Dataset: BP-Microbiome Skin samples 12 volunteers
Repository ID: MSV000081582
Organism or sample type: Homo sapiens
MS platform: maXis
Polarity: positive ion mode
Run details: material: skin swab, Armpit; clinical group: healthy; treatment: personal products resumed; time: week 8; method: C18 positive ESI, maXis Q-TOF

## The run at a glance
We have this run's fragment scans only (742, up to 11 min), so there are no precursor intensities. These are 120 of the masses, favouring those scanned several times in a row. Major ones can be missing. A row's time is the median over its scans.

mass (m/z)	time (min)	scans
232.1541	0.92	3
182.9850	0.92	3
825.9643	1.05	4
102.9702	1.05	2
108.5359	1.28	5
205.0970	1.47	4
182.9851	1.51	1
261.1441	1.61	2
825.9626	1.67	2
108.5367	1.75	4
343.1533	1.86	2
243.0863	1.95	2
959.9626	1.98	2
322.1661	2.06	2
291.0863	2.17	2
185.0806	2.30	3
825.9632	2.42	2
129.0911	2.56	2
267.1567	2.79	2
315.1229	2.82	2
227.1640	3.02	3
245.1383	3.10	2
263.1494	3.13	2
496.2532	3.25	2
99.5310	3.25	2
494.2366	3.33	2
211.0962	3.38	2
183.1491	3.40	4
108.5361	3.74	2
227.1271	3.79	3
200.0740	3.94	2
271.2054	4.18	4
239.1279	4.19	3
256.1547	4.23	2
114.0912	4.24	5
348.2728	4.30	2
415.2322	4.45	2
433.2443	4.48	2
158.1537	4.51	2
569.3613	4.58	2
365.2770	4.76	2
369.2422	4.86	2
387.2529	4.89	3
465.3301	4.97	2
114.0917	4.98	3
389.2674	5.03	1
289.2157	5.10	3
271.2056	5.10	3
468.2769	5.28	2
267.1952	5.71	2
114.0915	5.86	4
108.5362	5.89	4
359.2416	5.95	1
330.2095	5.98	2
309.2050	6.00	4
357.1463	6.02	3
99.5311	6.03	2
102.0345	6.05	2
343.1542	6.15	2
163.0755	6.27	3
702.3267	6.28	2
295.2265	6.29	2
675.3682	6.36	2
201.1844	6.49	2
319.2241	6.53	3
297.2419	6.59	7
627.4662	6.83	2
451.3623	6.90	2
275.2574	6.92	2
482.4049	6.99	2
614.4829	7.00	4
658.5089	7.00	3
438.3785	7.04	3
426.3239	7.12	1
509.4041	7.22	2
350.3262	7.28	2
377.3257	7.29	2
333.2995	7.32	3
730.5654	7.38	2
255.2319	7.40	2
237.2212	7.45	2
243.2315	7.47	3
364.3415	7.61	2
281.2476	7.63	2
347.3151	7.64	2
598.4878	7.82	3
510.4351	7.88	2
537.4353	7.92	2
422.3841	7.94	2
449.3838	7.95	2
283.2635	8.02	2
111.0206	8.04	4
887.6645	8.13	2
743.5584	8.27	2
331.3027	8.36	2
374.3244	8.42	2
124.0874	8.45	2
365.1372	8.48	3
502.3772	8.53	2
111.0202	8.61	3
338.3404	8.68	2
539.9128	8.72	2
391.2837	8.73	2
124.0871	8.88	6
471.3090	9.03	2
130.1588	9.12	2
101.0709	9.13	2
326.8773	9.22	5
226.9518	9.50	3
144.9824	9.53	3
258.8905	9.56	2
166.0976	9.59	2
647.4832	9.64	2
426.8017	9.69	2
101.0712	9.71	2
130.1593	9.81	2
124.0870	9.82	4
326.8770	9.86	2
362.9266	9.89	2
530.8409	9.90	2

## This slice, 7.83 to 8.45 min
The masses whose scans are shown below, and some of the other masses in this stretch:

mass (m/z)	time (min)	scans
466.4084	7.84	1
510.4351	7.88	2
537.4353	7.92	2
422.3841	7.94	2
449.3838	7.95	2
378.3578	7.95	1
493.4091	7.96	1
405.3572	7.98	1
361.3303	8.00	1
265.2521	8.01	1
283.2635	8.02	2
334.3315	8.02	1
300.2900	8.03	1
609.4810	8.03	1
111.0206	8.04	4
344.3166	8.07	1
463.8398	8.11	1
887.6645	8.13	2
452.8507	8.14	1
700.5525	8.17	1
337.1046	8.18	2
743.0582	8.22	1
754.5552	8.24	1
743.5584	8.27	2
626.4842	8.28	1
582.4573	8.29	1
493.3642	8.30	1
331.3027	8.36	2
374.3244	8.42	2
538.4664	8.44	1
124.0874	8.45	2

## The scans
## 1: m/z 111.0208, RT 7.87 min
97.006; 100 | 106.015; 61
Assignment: Tentative composition C2H8O3P+. This scan alone may not settle the call. Estimated probability 0.76.
Peak formulas, by exact mass:
- m/z 97.006 CH6O3P+ (loss of CH2)

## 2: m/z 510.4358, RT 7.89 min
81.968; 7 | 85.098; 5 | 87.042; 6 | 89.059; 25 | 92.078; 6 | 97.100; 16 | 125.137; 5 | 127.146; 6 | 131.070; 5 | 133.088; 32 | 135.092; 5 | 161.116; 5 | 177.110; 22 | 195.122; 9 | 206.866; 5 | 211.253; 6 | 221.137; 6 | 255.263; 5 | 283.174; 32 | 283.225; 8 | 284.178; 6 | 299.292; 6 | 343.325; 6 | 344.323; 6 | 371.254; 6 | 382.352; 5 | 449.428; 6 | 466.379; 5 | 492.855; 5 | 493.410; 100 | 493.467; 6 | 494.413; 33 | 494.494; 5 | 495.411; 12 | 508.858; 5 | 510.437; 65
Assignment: Tentative composition C27H60NO7+. Another ion of the same compound would help confirm this. Estimated probability 0.60.
Peak formulas, by exact mass:
- m/z 97.100 C7H13+
- m/z 131.070 C6H11O3+
- m/z 161.116 C8H17O3+
- m/z 195.122 C8H19O5+
- m/z 283.174 C12H27O7+
- m/z 493.410 C27H57O7+ (loss of NH3)
- m/z 510.437 C27H60NO7+ (precursor)

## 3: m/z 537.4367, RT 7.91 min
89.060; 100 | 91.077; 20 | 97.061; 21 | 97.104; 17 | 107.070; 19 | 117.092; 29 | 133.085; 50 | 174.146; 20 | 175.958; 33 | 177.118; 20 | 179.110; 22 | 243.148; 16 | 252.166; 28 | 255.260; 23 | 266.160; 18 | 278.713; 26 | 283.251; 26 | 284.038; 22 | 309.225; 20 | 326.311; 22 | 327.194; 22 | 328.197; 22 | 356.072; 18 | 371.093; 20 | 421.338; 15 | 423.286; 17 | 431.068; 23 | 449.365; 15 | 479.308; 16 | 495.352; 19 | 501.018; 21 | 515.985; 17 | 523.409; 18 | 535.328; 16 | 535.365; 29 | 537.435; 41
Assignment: Ion formula C29H61O8+; adduct and structure open. This scan alone may not settle the call. Much of the strong signal is not assigned to this ion.

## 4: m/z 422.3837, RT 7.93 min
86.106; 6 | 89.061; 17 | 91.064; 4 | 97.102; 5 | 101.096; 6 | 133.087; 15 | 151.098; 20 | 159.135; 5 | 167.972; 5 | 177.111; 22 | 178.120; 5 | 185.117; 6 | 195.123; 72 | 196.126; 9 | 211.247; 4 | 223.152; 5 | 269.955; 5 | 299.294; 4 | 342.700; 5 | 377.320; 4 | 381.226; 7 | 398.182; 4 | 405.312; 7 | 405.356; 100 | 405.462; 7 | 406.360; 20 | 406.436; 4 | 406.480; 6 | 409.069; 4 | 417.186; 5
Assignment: Ion C23H52NO5+, likely [M+NH4]+ of C23H48O5; structure open. Estimated probability 0.94. Class: Organooxygen compounds.
Peak formulas, by exact mass:
- m/z 97.102 C7H13+
- m/z 101.096 C6H13O+
- m/z 185.117 C10H17O3+
- m/z 195.123 C8H19O5+
- m/z 223.152 C10H23O5+ (loss of C13H29N)
- m/z 405.356 C23H49O5+ (loss of NH3)
Ranked candidates for C23H48O5 [M+NH4]+:
- 2-[2-[2-(2-pentadecoxyethoxy)ethoxy]ethoxy]ethanol, CCCCCCCCCCCCCCCOCCOCCOCCOCCO, p=0.46
- CC(C)CCCC(C)CCCC(C)CCOCCOCCOCCOCCO, p=0.03
- not listed, p=0.51

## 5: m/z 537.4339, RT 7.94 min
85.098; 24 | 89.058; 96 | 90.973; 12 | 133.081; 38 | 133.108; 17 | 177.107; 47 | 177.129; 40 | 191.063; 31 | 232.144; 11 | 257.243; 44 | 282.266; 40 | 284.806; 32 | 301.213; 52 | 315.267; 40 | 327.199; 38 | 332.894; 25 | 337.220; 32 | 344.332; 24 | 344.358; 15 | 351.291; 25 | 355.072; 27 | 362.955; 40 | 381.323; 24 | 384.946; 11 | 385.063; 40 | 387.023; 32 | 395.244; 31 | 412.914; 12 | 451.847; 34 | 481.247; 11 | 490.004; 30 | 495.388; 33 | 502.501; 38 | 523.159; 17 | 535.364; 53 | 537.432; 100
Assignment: Ion formula C29H61O8+; adduct and structure open. This scan alone may not settle the call. Much of the strong signal is not assigned to this ion.

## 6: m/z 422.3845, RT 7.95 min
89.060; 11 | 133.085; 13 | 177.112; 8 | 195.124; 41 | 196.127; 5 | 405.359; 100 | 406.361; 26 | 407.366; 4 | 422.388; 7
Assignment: Tentatively 2-[2-[2-(2-pentadecoxyethoxy)ethoxy]ethoxy]ethanol, CCCCCCCCCCCCCCCOCCOCCOCCOCCO or a related isomer (C23H48O5, [M+NH4]+). Estimated probability 0.63. Class: Organooxygen compounds.
Peak formulas, by exact mass:
- m/z 195.124 C8H19O5+
- m/z 405.359 C23H49O5+ (loss of NH3)
- m/z 422.388 C23H52NO5+ (precursor)

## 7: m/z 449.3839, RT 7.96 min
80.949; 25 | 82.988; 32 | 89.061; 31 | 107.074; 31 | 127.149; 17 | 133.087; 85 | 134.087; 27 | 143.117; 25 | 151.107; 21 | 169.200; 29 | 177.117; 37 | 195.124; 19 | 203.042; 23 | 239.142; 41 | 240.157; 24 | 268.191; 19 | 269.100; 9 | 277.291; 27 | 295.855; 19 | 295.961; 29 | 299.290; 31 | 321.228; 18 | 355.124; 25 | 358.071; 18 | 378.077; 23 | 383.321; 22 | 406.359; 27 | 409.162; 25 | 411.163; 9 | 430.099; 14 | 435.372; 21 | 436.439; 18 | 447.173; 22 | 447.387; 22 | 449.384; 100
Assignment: Tentative composition C25H53O6+. This scan alone may not settle the call. Much of the strong signal is not assigned to this ion.

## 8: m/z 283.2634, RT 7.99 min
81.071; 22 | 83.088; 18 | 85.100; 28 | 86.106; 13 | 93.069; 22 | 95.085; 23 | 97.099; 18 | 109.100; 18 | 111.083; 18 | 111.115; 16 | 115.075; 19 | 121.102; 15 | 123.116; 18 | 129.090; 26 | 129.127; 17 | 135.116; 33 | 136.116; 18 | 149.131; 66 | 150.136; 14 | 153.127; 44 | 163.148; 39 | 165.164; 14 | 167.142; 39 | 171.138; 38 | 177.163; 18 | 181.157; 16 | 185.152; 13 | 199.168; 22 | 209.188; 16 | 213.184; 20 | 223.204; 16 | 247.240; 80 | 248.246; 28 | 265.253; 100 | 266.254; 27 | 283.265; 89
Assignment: Ion formula C18H35O2+; adduct and structure open. Estimated probability 1.00. Class: Fatty Acyls.
Peak formulas, by exact mass:
- m/z 81.071 C6H9+
- m/z 85.100 C6H13+ (loss of C12H22O2)
- m/z 93.069 C7H9+
- m/z 95.085 C7H11+ (loss of C11H24O2)
- m/z 109.100 C8H13+ (loss of C10H22O2)
- m/z 115.075 C6H11O2+ (loss of C12H24)
- m/z 121.102 C9H13+
- m/z 123.116 C9H15+ (loss of C9H20O2)
- m/z 129.090 C7H13O2+ (loss of C11H22)
- m/z 129.127 C8H17O+ (loss of C10H18O)
- m/z 135.116 C10H15+
- m/z 149.131 C11H17+
- m/z 153.127 C10H17O+ (loss of C8H18O)
- m/z 165.164 C12H21+ (loss of C6H14O2)
- m/z 167.142 C11H19O+ (loss of C7H16O)
- m/z 171.138 C10H19O2+ (loss of C8H16)
- m/z 185.152 C11H21O2+ (loss of C7H14)
- m/z 199.168 C12H23O2+ (loss of C6H12)
- m/z 209.188 C14H25O+ (loss of C4H10O)
- m/z 213.184 C13H25O2+ (loss of C5H10)
- m/z 223.204 C15H27O+ (loss of C3H8O)
- m/z 247.240 C18H31+ (loss of 2 H2O)
- m/z 265.253 C18H33O+ (loss of H2O)
- m/z 283.265 C18H35O2+ (precursor)

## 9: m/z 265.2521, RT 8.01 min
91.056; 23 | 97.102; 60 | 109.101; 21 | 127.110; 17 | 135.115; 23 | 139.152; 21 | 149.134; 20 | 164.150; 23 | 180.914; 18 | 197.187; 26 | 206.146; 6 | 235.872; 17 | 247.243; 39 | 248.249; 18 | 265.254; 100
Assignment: Ion formula C18H33O+; adduct and structure open. Estimated probability 0.95. Class: Fatty Acyls.
Peak formulas, by exact mass:
- m/z 97.102 C7H13+ (loss of C11H20O)
- m/z 109.101 C8H13+ (loss of C10H20O)
- m/z 127.110 C8H15O+ (loss of C10H18)
- m/z 135.115 C10H15+ (loss of C8H18O)
- m/z 149.134 C11H17+ (loss of C7H16O)
- m/z 247.243 C18H31+ (loss of H2O)
- m/z 265.254 C18H33O+ (precursor)

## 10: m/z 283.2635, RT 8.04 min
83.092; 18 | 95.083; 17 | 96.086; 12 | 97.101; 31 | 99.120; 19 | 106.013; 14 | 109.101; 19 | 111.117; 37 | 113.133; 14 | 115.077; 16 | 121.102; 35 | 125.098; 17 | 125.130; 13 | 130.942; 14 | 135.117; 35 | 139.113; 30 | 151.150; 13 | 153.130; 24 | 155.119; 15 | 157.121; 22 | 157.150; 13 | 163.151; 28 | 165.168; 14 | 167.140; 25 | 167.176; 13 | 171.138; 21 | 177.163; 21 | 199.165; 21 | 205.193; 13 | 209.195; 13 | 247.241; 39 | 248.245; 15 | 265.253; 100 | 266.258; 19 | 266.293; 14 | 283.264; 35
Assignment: Ion formula C18H35O2+; adduct and structure open.

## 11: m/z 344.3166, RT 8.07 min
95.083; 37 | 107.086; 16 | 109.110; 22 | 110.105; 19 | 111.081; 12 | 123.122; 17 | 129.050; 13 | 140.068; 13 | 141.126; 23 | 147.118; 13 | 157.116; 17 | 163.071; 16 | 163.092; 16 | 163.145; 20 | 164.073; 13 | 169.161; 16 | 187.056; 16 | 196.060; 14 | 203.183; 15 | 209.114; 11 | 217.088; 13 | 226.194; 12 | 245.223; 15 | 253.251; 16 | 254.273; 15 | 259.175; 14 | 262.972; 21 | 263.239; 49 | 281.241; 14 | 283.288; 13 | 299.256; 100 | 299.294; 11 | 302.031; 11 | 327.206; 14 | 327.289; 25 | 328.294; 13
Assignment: Tentative composition C20H42NO3+. Much of the strong signal is not assigned to this ion.

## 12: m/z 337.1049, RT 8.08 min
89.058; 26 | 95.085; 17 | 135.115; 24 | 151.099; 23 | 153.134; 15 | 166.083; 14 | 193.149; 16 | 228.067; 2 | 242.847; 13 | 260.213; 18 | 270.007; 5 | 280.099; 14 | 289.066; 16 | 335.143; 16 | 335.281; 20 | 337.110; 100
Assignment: Low-mass fragments fit 95.085 C7H11+, 89.058 C4H9O2+. Commonly read as 89.058 (polyethylene glycol unit), though other structures fit. Formula: undetermined. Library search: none.

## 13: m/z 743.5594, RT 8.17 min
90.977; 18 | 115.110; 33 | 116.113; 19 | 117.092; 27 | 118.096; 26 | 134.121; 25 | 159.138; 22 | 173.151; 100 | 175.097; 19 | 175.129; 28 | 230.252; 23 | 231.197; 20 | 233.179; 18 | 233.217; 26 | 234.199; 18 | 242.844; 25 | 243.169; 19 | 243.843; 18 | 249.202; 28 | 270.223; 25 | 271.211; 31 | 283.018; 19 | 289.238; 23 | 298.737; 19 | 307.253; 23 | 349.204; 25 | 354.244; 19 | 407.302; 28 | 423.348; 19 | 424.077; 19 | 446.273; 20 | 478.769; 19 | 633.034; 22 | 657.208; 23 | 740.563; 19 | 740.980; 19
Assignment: Low-mass fragments fit 118.096 C4H12N3O+, 117.092 C6H13O2+. Formula: undetermined. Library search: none.

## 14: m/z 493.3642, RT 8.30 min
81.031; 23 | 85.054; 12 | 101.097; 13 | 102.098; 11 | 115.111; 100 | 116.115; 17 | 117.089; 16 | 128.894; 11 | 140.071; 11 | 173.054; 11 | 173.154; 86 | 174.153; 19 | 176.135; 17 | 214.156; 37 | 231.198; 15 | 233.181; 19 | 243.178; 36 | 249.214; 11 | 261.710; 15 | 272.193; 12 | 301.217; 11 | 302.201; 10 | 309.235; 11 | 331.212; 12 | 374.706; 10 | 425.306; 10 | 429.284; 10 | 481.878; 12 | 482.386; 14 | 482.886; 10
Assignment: Low-mass fragments fit 173.054 C6H9N2O4+, 140.071 C7H10NO2+, 101.097 C6H13O+. Formula: undetermined. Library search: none.

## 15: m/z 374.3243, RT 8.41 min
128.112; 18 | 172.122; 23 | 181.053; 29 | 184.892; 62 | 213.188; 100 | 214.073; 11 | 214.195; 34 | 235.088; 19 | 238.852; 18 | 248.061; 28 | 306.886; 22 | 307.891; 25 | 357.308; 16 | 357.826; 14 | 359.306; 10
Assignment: Tentative composition C21H44NO4+. This scan alone may not settle the call. Much of the strong signal is not assigned to this ion.

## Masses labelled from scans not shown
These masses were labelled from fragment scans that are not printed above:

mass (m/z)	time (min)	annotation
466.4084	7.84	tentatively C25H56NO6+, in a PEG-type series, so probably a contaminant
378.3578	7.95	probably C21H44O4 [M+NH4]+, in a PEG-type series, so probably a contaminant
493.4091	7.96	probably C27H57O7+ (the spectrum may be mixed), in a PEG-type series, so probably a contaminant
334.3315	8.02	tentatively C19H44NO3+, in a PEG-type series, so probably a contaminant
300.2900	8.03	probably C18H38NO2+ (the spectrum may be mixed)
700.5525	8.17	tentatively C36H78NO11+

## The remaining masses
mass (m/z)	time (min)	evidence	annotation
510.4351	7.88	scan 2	tentatively C27H60NO7+, in a PEG-type series, so probably a contaminant
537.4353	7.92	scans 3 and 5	probably C29H61O8+ (the spectrum may be mixed), in a PEG-type series, so probably a contaminant
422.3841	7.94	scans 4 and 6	tentatively 2-[2-[2-(2-pentadecoxyethoxy)ethoxy]ethoxy]ethanol or an isomer, C23H48O5 [M+NH4]+, usually a lab contaminant
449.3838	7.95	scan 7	tentatively C25H53O6+ (the spectrum may be mixed), in a PEG-type series, so probably a contaminant
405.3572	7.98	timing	probably [M+H]+ of the molecule that gives 422.3841 (C23H48O5), usually a lab contaminant
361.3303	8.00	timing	probably [M+H]+ of the molecule that gives 378.3578 (C21H44O4), in a PEG-type series, so probably a contaminant
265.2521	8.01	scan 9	C18H33O+
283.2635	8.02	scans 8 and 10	C18H35O2+
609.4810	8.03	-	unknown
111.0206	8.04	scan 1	tentatively C2H8O3P+
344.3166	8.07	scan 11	tentatively C20H42NO3+ (the spectrum may be mixed)
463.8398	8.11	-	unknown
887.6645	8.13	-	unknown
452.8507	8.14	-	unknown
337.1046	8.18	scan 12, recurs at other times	unknown (perhaps background, or a peak's tail)
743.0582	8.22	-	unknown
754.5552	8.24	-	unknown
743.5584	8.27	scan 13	unknown
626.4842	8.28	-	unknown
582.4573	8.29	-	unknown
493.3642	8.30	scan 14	unknown
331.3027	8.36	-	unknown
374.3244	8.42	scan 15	tentatively C21H44NO4+ (the spectrum may be mixed)
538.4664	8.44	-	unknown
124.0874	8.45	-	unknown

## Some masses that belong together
- At 7.94 min, 2 masses probably come from one molecule, tentatively 2-[2-[2-(2-pentadecoxyethoxy)ethoxy]ethoxy]ethanol or an isomer (C23H48O5), usually a lab contaminant: 422.3841 [M+NH4]+ and 405.3572 [M+H]+.
- At 7.95 min, 2 masses probably come from one molecule, C21H44O4, in a PEG-type series, so probably a contaminant: 378.3578 [M+NH4]+ and 361.3303 [M+H]+.